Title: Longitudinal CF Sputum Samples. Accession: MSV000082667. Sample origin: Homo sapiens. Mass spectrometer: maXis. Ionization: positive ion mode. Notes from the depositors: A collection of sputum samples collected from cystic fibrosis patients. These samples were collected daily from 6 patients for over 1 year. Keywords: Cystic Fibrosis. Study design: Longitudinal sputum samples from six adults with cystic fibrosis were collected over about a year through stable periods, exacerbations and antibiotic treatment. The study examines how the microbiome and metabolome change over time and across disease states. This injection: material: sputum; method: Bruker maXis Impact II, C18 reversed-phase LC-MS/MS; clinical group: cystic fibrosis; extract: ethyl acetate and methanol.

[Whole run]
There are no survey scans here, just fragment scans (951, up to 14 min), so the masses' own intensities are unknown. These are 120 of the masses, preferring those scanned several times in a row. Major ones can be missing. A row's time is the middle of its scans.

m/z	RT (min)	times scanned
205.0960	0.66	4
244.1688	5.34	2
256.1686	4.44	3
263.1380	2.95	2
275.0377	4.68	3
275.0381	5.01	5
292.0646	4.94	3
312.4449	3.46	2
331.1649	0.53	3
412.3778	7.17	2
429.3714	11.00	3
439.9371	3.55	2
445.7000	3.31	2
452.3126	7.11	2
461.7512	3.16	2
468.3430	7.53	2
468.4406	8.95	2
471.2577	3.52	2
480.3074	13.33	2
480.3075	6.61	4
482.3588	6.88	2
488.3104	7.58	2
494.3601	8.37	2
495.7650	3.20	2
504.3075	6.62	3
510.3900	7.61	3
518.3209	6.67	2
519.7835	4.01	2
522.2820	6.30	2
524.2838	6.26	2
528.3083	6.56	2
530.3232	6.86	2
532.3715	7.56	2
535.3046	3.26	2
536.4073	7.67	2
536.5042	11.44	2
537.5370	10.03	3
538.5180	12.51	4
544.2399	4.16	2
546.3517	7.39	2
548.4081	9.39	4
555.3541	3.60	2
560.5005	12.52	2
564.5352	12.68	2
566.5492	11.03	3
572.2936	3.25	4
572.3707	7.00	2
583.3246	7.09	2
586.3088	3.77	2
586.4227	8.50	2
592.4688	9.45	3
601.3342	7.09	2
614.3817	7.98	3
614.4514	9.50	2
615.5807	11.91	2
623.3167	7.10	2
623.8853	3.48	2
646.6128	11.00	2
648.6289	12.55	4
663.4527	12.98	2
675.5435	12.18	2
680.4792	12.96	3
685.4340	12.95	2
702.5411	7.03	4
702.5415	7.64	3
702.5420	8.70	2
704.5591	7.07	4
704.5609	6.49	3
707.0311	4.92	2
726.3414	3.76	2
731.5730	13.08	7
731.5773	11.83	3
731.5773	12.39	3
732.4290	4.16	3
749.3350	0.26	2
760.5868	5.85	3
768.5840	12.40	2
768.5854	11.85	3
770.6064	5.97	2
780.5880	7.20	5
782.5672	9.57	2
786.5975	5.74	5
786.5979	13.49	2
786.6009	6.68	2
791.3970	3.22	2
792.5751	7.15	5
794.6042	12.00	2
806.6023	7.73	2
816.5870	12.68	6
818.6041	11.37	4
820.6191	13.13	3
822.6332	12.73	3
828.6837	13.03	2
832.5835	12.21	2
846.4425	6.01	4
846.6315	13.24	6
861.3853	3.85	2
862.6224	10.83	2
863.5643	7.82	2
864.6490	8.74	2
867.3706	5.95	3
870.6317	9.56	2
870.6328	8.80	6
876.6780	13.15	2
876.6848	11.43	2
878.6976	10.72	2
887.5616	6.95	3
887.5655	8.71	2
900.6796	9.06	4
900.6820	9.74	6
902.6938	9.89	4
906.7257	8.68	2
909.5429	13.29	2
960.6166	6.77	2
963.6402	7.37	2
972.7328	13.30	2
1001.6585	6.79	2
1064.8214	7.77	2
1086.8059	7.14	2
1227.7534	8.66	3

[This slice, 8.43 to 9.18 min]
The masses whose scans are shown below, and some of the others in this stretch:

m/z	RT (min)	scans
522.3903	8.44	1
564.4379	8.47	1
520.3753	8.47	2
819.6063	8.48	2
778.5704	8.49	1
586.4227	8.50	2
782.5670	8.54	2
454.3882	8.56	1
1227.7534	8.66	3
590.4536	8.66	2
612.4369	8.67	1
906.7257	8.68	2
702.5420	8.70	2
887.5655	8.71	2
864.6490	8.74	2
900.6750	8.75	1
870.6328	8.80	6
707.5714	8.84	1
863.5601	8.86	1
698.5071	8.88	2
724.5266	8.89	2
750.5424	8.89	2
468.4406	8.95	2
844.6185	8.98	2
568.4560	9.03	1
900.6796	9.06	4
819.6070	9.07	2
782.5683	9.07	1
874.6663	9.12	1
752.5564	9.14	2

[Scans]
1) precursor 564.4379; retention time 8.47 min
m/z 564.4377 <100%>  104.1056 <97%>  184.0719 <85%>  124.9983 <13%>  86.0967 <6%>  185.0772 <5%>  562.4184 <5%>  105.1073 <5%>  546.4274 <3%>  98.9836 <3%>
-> Tentatively the lipid LPC O-22:1 (C30H62NO6P, [M+H]+).
Peak assignments: 86.0967 C5H12N+; 104.1056 C5H14NO+; 124.9983 C2H6O4P+; 564.4377 C30H63NO6P+ (precursor)

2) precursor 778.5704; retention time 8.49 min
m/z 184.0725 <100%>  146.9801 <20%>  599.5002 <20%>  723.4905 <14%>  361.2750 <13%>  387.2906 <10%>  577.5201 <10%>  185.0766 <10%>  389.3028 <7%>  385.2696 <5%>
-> Likely formula C45H80NO7P ([M+H]+, ion C45H81NO7P+).
Peak assignments: 361.2750 C26H35N+•; 387.2906 C28H37N+•; 389.3028 C25H41O3+; 577.5201 C40H67NO+•; 599.5002 C39H67O4+

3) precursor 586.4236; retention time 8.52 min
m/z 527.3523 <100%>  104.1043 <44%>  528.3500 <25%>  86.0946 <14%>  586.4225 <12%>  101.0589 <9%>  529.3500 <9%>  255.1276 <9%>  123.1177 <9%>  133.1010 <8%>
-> Comes out with scan 1, and the two masses fit one molecule, C30H62NO6P, as [M+H]+ there and [M+Na]+ here. That would make the ion C30H62NNaO6P+.

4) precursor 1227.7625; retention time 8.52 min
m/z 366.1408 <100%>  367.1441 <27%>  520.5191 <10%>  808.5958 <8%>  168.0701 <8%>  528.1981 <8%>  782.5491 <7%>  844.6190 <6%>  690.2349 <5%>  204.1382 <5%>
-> Ion formula probably C60H111N2O23+. A better scan would help confirm this.
Possible structures for C60H110N2O23 [M+H]+ (probability): GA1 d18:1/16:0, CCCCCCCCCCCCCC=CC(O)C(COC1OC(CO)C(OC2OC(CO)C(OC3OC(CO)C(O)C(OC4OC(CO)C(O)C(O)C4O)C3NC(C)=O)C(O)C2O)C(O)C1O)NC(=O)CCCCCCCCCCCCCCC: 9%; Gb4Cer d18:1/16:0, CCCCCCCCCCCCCC=CC(O)C(COC1OC(CO)C(OC2OC(CO)C(OC3OC(CO)C(O)C(OC4OC(CO)C(O)C(O)C4NC(C)=O)C3O)C(O)C2O)C(O)C1O)NC(=O)CCCCCCCCCCCCCCC: 8%; GA1 d20:1/14:0, CCCCCCCCCCCCCCCC=CC(O)C(COC1OC(CO)C(OC2OC(CO)C(OC3OC(CO)C(O)C(OC4OC(CO)C(O)C(O)C4O)C3NC(C)=O)C(O)C2O)C(O)C1O)NC(=O)CCCCCCCCCCCCC: 4%; GA1 d18:0/28:5, CCCCCCC=CCCCCCCCC(=O)NC(COC1OC(CO)C(OC2OC(CO)C(OC3OC(CO)C(O)C(OC4OC(CO)C(O)C(O)C4O)C3NC(C)=O)C(O)C2O)C(O)C1O)C(O)CCCCCCCCCCCCCCC: 4%; GA1 d20:0/14:1, CCCCC=CCCCCCCCC(=O)NC(COC1OC(CO)C(OC2OC(CO)C(OC3OC(CO)C(O)C(OC4OC(CO)C(O)C(O)C4O)C3NC(C)=O)C(O)C2O)C(O)C1O)C(O)CCCCCCCCCCCCCCCCC: 3%; not listed: 72%

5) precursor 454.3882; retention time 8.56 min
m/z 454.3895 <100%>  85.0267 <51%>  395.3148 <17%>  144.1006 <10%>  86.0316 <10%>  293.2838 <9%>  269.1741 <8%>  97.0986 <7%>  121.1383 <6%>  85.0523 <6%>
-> CAR 20:1, C27H51NO4, [M+H]+; acylcarnitine by its class-specific fragments.
Peak assignments: 85.0267 C4H5O2+; 144.1006 C7H14NO2+; 269.1741 C15H25O4+; 395.3148 C24H43O4+ (loss of C3H9N); 454.3895 C27H52NO4+ (precursor)

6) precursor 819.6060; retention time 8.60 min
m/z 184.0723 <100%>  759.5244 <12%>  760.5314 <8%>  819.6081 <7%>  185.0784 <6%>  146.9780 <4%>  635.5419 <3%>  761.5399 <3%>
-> Tentatively the lipid PC O-40:7 (C48H84NO7P, [M+H]+). What was isolated is the M+1 isotope of that ion.

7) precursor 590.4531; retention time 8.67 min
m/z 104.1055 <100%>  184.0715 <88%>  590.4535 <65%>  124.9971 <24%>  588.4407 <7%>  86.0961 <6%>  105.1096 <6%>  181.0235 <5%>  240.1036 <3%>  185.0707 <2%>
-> Tentatively the lipid LPC O-24:2 (C32H64NO6P, [M+H]+).
Peak assignments: 86.0961 C5H12N+; 104.1055 C5H14NO+; 181.0235 C5H10O5P+; 590.4535 C32H65NO6P+ (precursor)

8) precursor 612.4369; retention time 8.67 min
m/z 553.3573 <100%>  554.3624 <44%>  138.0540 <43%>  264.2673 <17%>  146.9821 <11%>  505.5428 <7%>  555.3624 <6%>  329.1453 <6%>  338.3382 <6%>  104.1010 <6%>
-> Appears at about the same time as scan 7, and together they fit one molecule, C32H64NO6P, as [M+H]+ there and [M+Na]+ here. Tentatively the lipid LPC O-24:2 (C32H64NO6P, [M+Na]+). This ion alone may not settle the call.
Peak assignments: 138.0540 C7H8NO2+; 146.9821 C4H4O4P+; 264.2673 C18H34N+; 329.1453 C14H27NaO5P+; 338.3382 C22H44NO+; 553.3573 C29H55NaO6P+ (loss of C3H9N)

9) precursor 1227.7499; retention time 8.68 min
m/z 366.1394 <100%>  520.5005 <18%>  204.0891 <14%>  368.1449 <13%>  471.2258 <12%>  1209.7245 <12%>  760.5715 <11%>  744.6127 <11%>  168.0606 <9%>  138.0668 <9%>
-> Likely formula C60H110N2O23 ([M+H]+, ion C60H111N2O23+). Likely class: Sphingolipids.
Possible structures for C60H110N2O23 [M+H]+ (probability): Gb4Cer d18:1/16:0, CCCCCCCCCCCCCC=CC(O)C(COC1OC(CO)C(OC2OC(CO)C(OC3OC(CO)C(O)C(OC4OC(CO)C(O)C(O)C4NC(C)=O)C3O)C(O)C2O)C(O)C1O)NC(=O)CCCCCCCCCCCCCCC: 15%; GA1 d18:1/16:0, CCCCCCCCCCCCCC=CC(O)C(COC1OC(CO)C(OC2OC(CO)C(OC3OC(CO)C(O)C(OC4OC(CO)C(O)C(O)C4O)C3NC(C)=O)C(O)C2O)C(O)C1O)NC(=O)CCCCCCCCCCCCCCC: 11%; GA1 d20:0/14:1, CCCCC=CCCCCCCCC(=O)NC(COC1OC(CO)C(OC2OC(CO)C(OC3OC(CO)C(O)C(OC4OC(CO)C(O)C(O)C4O)C3NC(C)=O)C(O)C2O)C(O)C1O)C(O)CCCCCCCCCCCCCCCCC: 4%; GA1 d18:0/28:5, CCCCCCC=CCCCCCCCC(=O)NC(COC1OC(CO)C(OC2OC(CO)C(OC3OC(CO)C(O)C(OC4OC(CO)C(O)C(O)C4O)C3NC(C)=O)C(O)C2O)C(O)C1O)C(O)CCCCCCCCCCCCCCC: 4%; GA1 d18:0/32:6, CCCCCCCCCC=CCCCCC(=O)NC(COC1OC(CO)C(OC2OC(CO)C(OC3OC(CO)C(O)C(OC4OC(CO)C(O)C(O)C4O)C3NC(C)=O)C(O)C2O)C(O)C1O)C(O)CCCCCCCCCCCCCCC: 4%; not listed: 62%

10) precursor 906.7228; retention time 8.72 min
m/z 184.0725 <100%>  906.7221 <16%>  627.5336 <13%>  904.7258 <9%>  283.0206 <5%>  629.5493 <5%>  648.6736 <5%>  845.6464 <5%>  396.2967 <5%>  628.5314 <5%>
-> Likely formula C54H100NO7P ([M+H]+, ion C54H101NO7P+). Likely class: Glycerophospholipids. A better scan would help confirm this.
Peak assignments: 627.5336 C41H71O4+; 629.5493 C41H73O4+; 906.7221 C54H101NO7P+ (precursor)

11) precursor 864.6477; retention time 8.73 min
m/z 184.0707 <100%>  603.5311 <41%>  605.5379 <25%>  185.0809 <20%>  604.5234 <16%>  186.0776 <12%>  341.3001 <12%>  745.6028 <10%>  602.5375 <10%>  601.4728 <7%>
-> Fragments are those of a phosphatidylcholine. Mass fits PC 42:5, C50H90NO8P, as [M+H]+.
Peak assignments: 341.3001 C21H41O3+; 603.5311 C39H71O4+; 604.5234 C38H70NO4+; 745.6028 C43H86O7P+

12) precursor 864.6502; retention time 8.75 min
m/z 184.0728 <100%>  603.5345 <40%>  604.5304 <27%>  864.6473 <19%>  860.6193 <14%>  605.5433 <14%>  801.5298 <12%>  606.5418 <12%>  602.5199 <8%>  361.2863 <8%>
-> Likely the lipid PC 42:5 (C50H90NO8P, [M+H]+). A better scan would help confirm this.
Peak assignments: 361.2863 C27H37+; 602.5199 C35H73NO4P+; 605.5433 C39H73O4+; 606.5418 C38H72NO4+; 864.6473 C50H91NO8P+ (precursor)

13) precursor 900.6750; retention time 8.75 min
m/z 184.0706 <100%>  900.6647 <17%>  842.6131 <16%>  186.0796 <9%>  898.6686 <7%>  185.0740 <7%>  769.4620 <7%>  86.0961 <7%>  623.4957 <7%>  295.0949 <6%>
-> Tentatively the lipid PC O-46:8 (C54H94NO7P, [M+H]+). A better scan would help confirm this.
Peak assignments: 86.0961 C5H12N+; 295.0949 C18H15O4+; 842.6131 C51H87O7P+•

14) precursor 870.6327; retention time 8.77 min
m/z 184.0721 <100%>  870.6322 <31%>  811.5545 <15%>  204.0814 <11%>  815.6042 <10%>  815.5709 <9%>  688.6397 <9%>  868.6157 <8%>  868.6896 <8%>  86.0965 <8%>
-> Likely the lipid PC 44:7 (C52H90NO8P, [M+H-H2O]+).
Peak assignments: 86.0965 C5H12N+; 811.5545 C49H80O7P+ (loss of C3H9N); 870.6322 C52H89NO7P+ (precursor)

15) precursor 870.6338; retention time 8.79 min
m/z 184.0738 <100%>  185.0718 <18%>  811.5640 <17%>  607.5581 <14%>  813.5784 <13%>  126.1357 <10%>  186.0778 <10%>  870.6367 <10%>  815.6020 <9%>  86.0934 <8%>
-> Tentatively the lipid PC 44:7 (C52H90NO8P, [M+H-H2O]+).
Peak assignments: 607.5581 C39H75O4+; 870.6367 C52H89NO7P+ (precursor)

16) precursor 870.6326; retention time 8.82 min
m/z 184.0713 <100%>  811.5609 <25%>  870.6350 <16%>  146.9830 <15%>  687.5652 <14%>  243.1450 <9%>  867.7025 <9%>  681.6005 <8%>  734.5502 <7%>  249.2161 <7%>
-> Tentatively the lipid PC 44:7 (C52H90NO8P, [M+H-H2O]+).
Peak assignments: 146.9830 C4H4O4P+; 811.5609 C49H80O7P+ (loss of C3H9N); 870.6350 C52H89NO7P+ (precursor)

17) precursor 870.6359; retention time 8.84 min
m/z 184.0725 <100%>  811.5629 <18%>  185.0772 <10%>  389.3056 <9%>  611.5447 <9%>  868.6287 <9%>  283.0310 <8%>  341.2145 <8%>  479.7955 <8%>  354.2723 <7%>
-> Tentatively the lipid PC 44:7 (C52H90NO8P, [M+H-H2O]+). A better scan would help confirm this.
Peak assignments: 354.2723 C17H41NO4P+

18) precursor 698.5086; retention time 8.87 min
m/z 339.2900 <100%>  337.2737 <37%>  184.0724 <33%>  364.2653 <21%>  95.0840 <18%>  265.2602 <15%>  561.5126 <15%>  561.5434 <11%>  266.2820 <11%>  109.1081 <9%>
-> Ion formula probably C39H73NO7P+.
Peak assignments: 95.0840 C7H11+; 266.2820 C18H36N+; 337.2737 C24H35N+•; 339.2900 C24H37N+•

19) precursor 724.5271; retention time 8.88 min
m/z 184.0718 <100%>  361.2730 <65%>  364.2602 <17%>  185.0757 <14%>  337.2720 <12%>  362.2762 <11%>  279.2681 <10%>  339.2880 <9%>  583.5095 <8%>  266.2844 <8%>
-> Ion formula C41H75NO7P+; adduct and structure open. Likely class: Glycerophospholipids.
Peak assignments: 337.2720 C21H37O3+; 339.2880 C21H39O3+

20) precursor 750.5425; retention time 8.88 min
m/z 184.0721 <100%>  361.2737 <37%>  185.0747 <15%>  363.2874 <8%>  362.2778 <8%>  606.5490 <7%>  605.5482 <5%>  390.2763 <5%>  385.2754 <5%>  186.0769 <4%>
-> Ion formula C43H77NO7P+; adduct and structure open. Likely class: Glycerophospholipids.
Peak assignments: 361.2737 C26H35N+•; 363.2874 C23H39O3+; 390.2763 C27H36NO+

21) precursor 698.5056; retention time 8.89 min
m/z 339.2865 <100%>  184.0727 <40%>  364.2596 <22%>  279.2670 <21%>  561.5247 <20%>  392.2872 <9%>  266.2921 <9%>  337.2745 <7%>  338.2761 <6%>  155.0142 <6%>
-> Tentatively the lipid PE O-34:4 (C39H72NO7P, [M+H]+).
Peak assignments: 279.2670 C19H35O+; 338.2761 C17H41NO3P+; 339.2865 C21H39O3+; 392.2872 C20H43NO4P+

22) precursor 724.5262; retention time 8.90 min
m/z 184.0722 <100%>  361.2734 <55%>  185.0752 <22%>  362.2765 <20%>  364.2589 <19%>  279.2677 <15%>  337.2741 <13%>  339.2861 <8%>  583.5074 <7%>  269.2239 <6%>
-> Ion formula C41H75NO7P+; adduct and structure open. Likely class: Glycerophospholipids.
Peak assignments: 269.2239 C20H29+; 279.2677 C19H35O+; 337.2741 C24H35N+•; 339.2861 C21H39O3+; 583.5074 C39H67O3+

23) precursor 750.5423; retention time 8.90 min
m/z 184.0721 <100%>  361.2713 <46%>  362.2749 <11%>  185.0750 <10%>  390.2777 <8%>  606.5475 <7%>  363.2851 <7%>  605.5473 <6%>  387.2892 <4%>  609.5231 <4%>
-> Ion formula C43H77NO7P+; adduct and structure open. Likely class: Glycerophospholipids.
Peak assignments: 361.2713 C23H37O3+; 363.2851 C23H39O3+; 390.2777 C27H36NO+; 609.5231 C41H69O3+

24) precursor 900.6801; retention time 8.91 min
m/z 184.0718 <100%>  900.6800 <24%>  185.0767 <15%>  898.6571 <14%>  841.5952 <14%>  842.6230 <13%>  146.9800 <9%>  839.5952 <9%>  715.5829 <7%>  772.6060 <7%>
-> Likely formula C54H94NO7P ([M+H]+, ion C54H95NO7P+).

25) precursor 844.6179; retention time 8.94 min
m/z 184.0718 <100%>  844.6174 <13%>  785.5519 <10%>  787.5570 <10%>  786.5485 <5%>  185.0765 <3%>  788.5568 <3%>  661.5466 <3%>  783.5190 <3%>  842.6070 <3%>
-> Ion formula probably C48H88NNaO7P+.
Peak assignments: 787.5570 C45H81NaO7P+ (loss of C3H7N); 844.6174 C48H88NNaO7P+ (precursor)

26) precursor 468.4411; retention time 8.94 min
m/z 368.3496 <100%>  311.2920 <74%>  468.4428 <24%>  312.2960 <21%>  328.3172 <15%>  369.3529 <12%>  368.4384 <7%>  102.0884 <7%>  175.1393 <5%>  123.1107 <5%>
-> [M+H]+ of C29H57NO3; a weak lead is CCCCCCCCCCCCCCCCCC(=O)OCCN1C(C)(C)CC(O)CC1(C)C or something close to it. Likely class: Fatty Acyls. A better scan would help confirm this.
Peak assignments: 311.2920 C20H39O2+; 328.3172 C20H42NO2+; 368.3496 C23H46NO2+

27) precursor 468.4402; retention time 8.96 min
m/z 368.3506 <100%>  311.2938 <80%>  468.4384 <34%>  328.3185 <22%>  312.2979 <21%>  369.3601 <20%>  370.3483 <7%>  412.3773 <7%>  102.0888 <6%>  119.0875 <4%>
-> Likely CCCCCCCCCCCCCCCCCC(=O)OCCN1C(C)(C)CC(O)CC1(C)C or a close isomer (C29H57NO3, [M+H]+).
Peak assignments: 311.2938 C20H39O2+; 328.3185 C20H42NO2+; 368.3506 C23H46NO2+; 412.3773 C25H50NO3+ (loss of C4H8); 468.4384 C29H58NO3+ (precursor)

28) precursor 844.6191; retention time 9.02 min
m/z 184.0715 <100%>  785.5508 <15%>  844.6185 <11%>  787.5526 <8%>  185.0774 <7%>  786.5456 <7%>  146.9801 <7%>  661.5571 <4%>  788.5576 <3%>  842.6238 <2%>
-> Ion formula probably C48H88NNaO7P+.
Peak assignments: 146.9801 C2H5NaO4P+; 787.5526 C45H81NaO7P+ (loss of C3H7N); 844.6185 C48H88NNaO7P+ (precursor)

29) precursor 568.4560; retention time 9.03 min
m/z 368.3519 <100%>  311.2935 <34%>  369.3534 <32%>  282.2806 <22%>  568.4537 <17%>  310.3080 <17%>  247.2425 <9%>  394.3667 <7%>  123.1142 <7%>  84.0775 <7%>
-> Ion formula probably C33H62NO6+. A better scan would help confirm this.

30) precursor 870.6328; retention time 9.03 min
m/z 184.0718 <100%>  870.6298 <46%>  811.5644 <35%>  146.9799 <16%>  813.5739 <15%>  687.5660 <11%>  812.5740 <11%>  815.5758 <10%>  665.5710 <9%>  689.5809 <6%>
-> Tentatively the lipid PC 44:7 (C52H90NO8P, [M+H-H2O]+).
Peak assignments: 813.5739 C49H82O7P+ (loss of C3H7N); 815.5758 C48H82NO7P+•; 870.6298 C52H89NO7P+ (precursor)

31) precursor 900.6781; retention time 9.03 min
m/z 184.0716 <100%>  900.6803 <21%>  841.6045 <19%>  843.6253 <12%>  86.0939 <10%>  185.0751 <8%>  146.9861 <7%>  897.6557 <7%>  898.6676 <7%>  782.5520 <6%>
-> Ion formula probably C54H95NO7P+.
Peak assignments: 841.6045 C51H86O7P+ (loss of C3H9N); 900.6803 C54H95NO7P+ (precursor)

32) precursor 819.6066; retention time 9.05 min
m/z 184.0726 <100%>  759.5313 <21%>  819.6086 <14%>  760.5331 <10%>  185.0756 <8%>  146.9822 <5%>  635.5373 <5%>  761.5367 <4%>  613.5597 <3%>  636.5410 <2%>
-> Ion formula probably C48H85NO7P+. What was isolated is the M+1 isotope of that ion.

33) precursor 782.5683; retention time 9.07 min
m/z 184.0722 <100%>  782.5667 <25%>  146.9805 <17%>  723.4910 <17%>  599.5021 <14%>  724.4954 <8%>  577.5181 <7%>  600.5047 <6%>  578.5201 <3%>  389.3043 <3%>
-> Ion formula C42H82NNaO8P+; adduct and structure open. Likely class: Glycerophospholipids.
Peak assignments: 146.9805 C2H5NaO4P+; 599.5021 C39H67O4+; 723.4910 C39H73NaO8P+ (loss of C3H9N); 782.5667 C42H82NNaO8P+ (precursor)

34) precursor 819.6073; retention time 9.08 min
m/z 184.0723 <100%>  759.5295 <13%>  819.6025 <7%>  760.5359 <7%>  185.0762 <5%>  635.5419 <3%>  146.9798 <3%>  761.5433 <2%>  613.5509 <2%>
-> Ion formula probably C48H85NO7P+. What was isolated is the M+1 isotope of that ion.

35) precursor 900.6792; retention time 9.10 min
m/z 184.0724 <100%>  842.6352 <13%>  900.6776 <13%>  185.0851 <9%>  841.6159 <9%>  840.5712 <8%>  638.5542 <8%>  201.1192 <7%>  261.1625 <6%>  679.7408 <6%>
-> Tentatively the lipid PC O-46:8 (C54H94NO7P, [M+H]+).
Peak assignments: 261.1625 C20H21+; 638.5542 C39H77NO3P+; 842.6352 C51H89NO6P+ (loss of C3H6O); 900.6776 C54H95NO7P+ (precursor)

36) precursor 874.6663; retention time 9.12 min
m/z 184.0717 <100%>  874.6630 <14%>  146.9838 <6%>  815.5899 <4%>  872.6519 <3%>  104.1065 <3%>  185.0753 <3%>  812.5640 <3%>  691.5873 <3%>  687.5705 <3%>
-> Ion formula probably C52H93NO7P+. A better scan would help confirm this.
Peak assignments: 146.9838 C4H4O4P+; 874.6630 C52H93NO7P+ (precursor)

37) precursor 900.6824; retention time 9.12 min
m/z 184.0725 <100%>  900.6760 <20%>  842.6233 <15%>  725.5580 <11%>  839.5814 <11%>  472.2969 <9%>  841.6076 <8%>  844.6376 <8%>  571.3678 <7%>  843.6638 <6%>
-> Ion formula probably C54H95NO7P+. A better scan would help confirm this.
Peak assignments: 472.2969 C35H38N+; 571.3678 C31H56O7P+; 725.5580 C46H78O4P+; 841.6076 C51H86O7P+ (loss of C3H9N); 900.6760 C54H95NO7P+ (precursor)

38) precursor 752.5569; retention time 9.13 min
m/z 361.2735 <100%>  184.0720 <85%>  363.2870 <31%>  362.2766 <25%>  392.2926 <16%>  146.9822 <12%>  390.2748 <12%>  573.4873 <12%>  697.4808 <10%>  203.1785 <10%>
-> Ion formula C43H79NO7P+; adduct and structure open. Likely class: Glycerophospholipids.
Peak assignments: 146.9822 C4H4O4P+; 203.1785 C15H23+; 363.2870 C23H39O3+; 392.2926 C27H38NO+

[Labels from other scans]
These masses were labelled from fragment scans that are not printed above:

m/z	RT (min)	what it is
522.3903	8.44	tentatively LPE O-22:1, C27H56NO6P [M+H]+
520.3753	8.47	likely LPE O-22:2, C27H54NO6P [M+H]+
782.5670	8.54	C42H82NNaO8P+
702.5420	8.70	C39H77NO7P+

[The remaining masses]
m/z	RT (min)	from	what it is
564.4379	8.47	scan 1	tentatively LPC O-22:1, C30H62NO6P [M+H]+
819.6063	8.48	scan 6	perhaps an isotope peak of C48H85NO7P+
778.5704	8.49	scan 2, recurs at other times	probably C45H80NO7P [M+H]+ (perhaps background, or a peak's tail)
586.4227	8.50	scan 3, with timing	probably [M+Na]+ of the molecule that gives 564.4379 (tentatively LPC O-22:1)
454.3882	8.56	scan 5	CAR 20:1, C27H51NO4 [M+H]+
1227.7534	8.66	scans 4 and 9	probably C60H110N2O23 [M+H]+
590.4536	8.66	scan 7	tentatively LPC O-24:2, C32H64NO6P [M+H]+
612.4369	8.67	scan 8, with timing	probably [M+Na]+ of the molecule that gives 590.4536 (tentatively LPC O-24:2)
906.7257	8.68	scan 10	probably C54H100NO7P [M+H]+
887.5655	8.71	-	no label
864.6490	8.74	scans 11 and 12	PC 42:5, C50H90NO8P [M+H]+
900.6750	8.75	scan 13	tentatively PC O-46:8, C54H94NO7P [M+H]+
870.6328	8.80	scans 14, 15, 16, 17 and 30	likely PC 44:7, C52H90NO8P [M+H-H2O]+
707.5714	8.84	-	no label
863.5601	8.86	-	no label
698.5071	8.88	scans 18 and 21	tentatively PE O-34:4, C39H72NO7P [M+H]+
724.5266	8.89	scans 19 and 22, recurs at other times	C41H75NO7P+ (perhaps background, or a peak's tail)
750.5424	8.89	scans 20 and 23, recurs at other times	C43H77NO7P+ (perhaps background, or a peak's tail)
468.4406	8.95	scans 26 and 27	likely CCCCCCCCCCCCCCCCCC(=O)OCCN1C(C)(C)CC(O)CC1(C)C or an isomer, C29H57NO3 [M+H]+, usually a lab contaminant
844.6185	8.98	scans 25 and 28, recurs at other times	tentatively C48H88NNaO7P+ (perhaps background, or a peak's tail)
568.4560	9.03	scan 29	tentatively C33H62NO6+
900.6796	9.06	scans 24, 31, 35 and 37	tentatively PC O-46:8, C54H94NO7P [M+H]+
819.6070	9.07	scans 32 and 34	perhaps an isotope peak of C48H85NO7P+
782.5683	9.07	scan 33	C42H82NNaO8P+
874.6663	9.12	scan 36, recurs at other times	tentatively C52H93NO7P+ (perhaps background, or a peak's tail)
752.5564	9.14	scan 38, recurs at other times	C43H79NO7P+ (perhaps background, or a peak's tail)

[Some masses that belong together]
- At 8.47 min, 2 masses probably come from one molecule, tentatively LPC O-22:1 (C30H62NO6P): 564.4379 [M+H]+ and 586.4227 [M+Na]+.
- At 8.66 min, 2 masses probably come from one molecule, tentatively LPC O-24:2 (C32H64NO6P): 590.4536 [M+H]+ and 612.4369 [M+Na]+.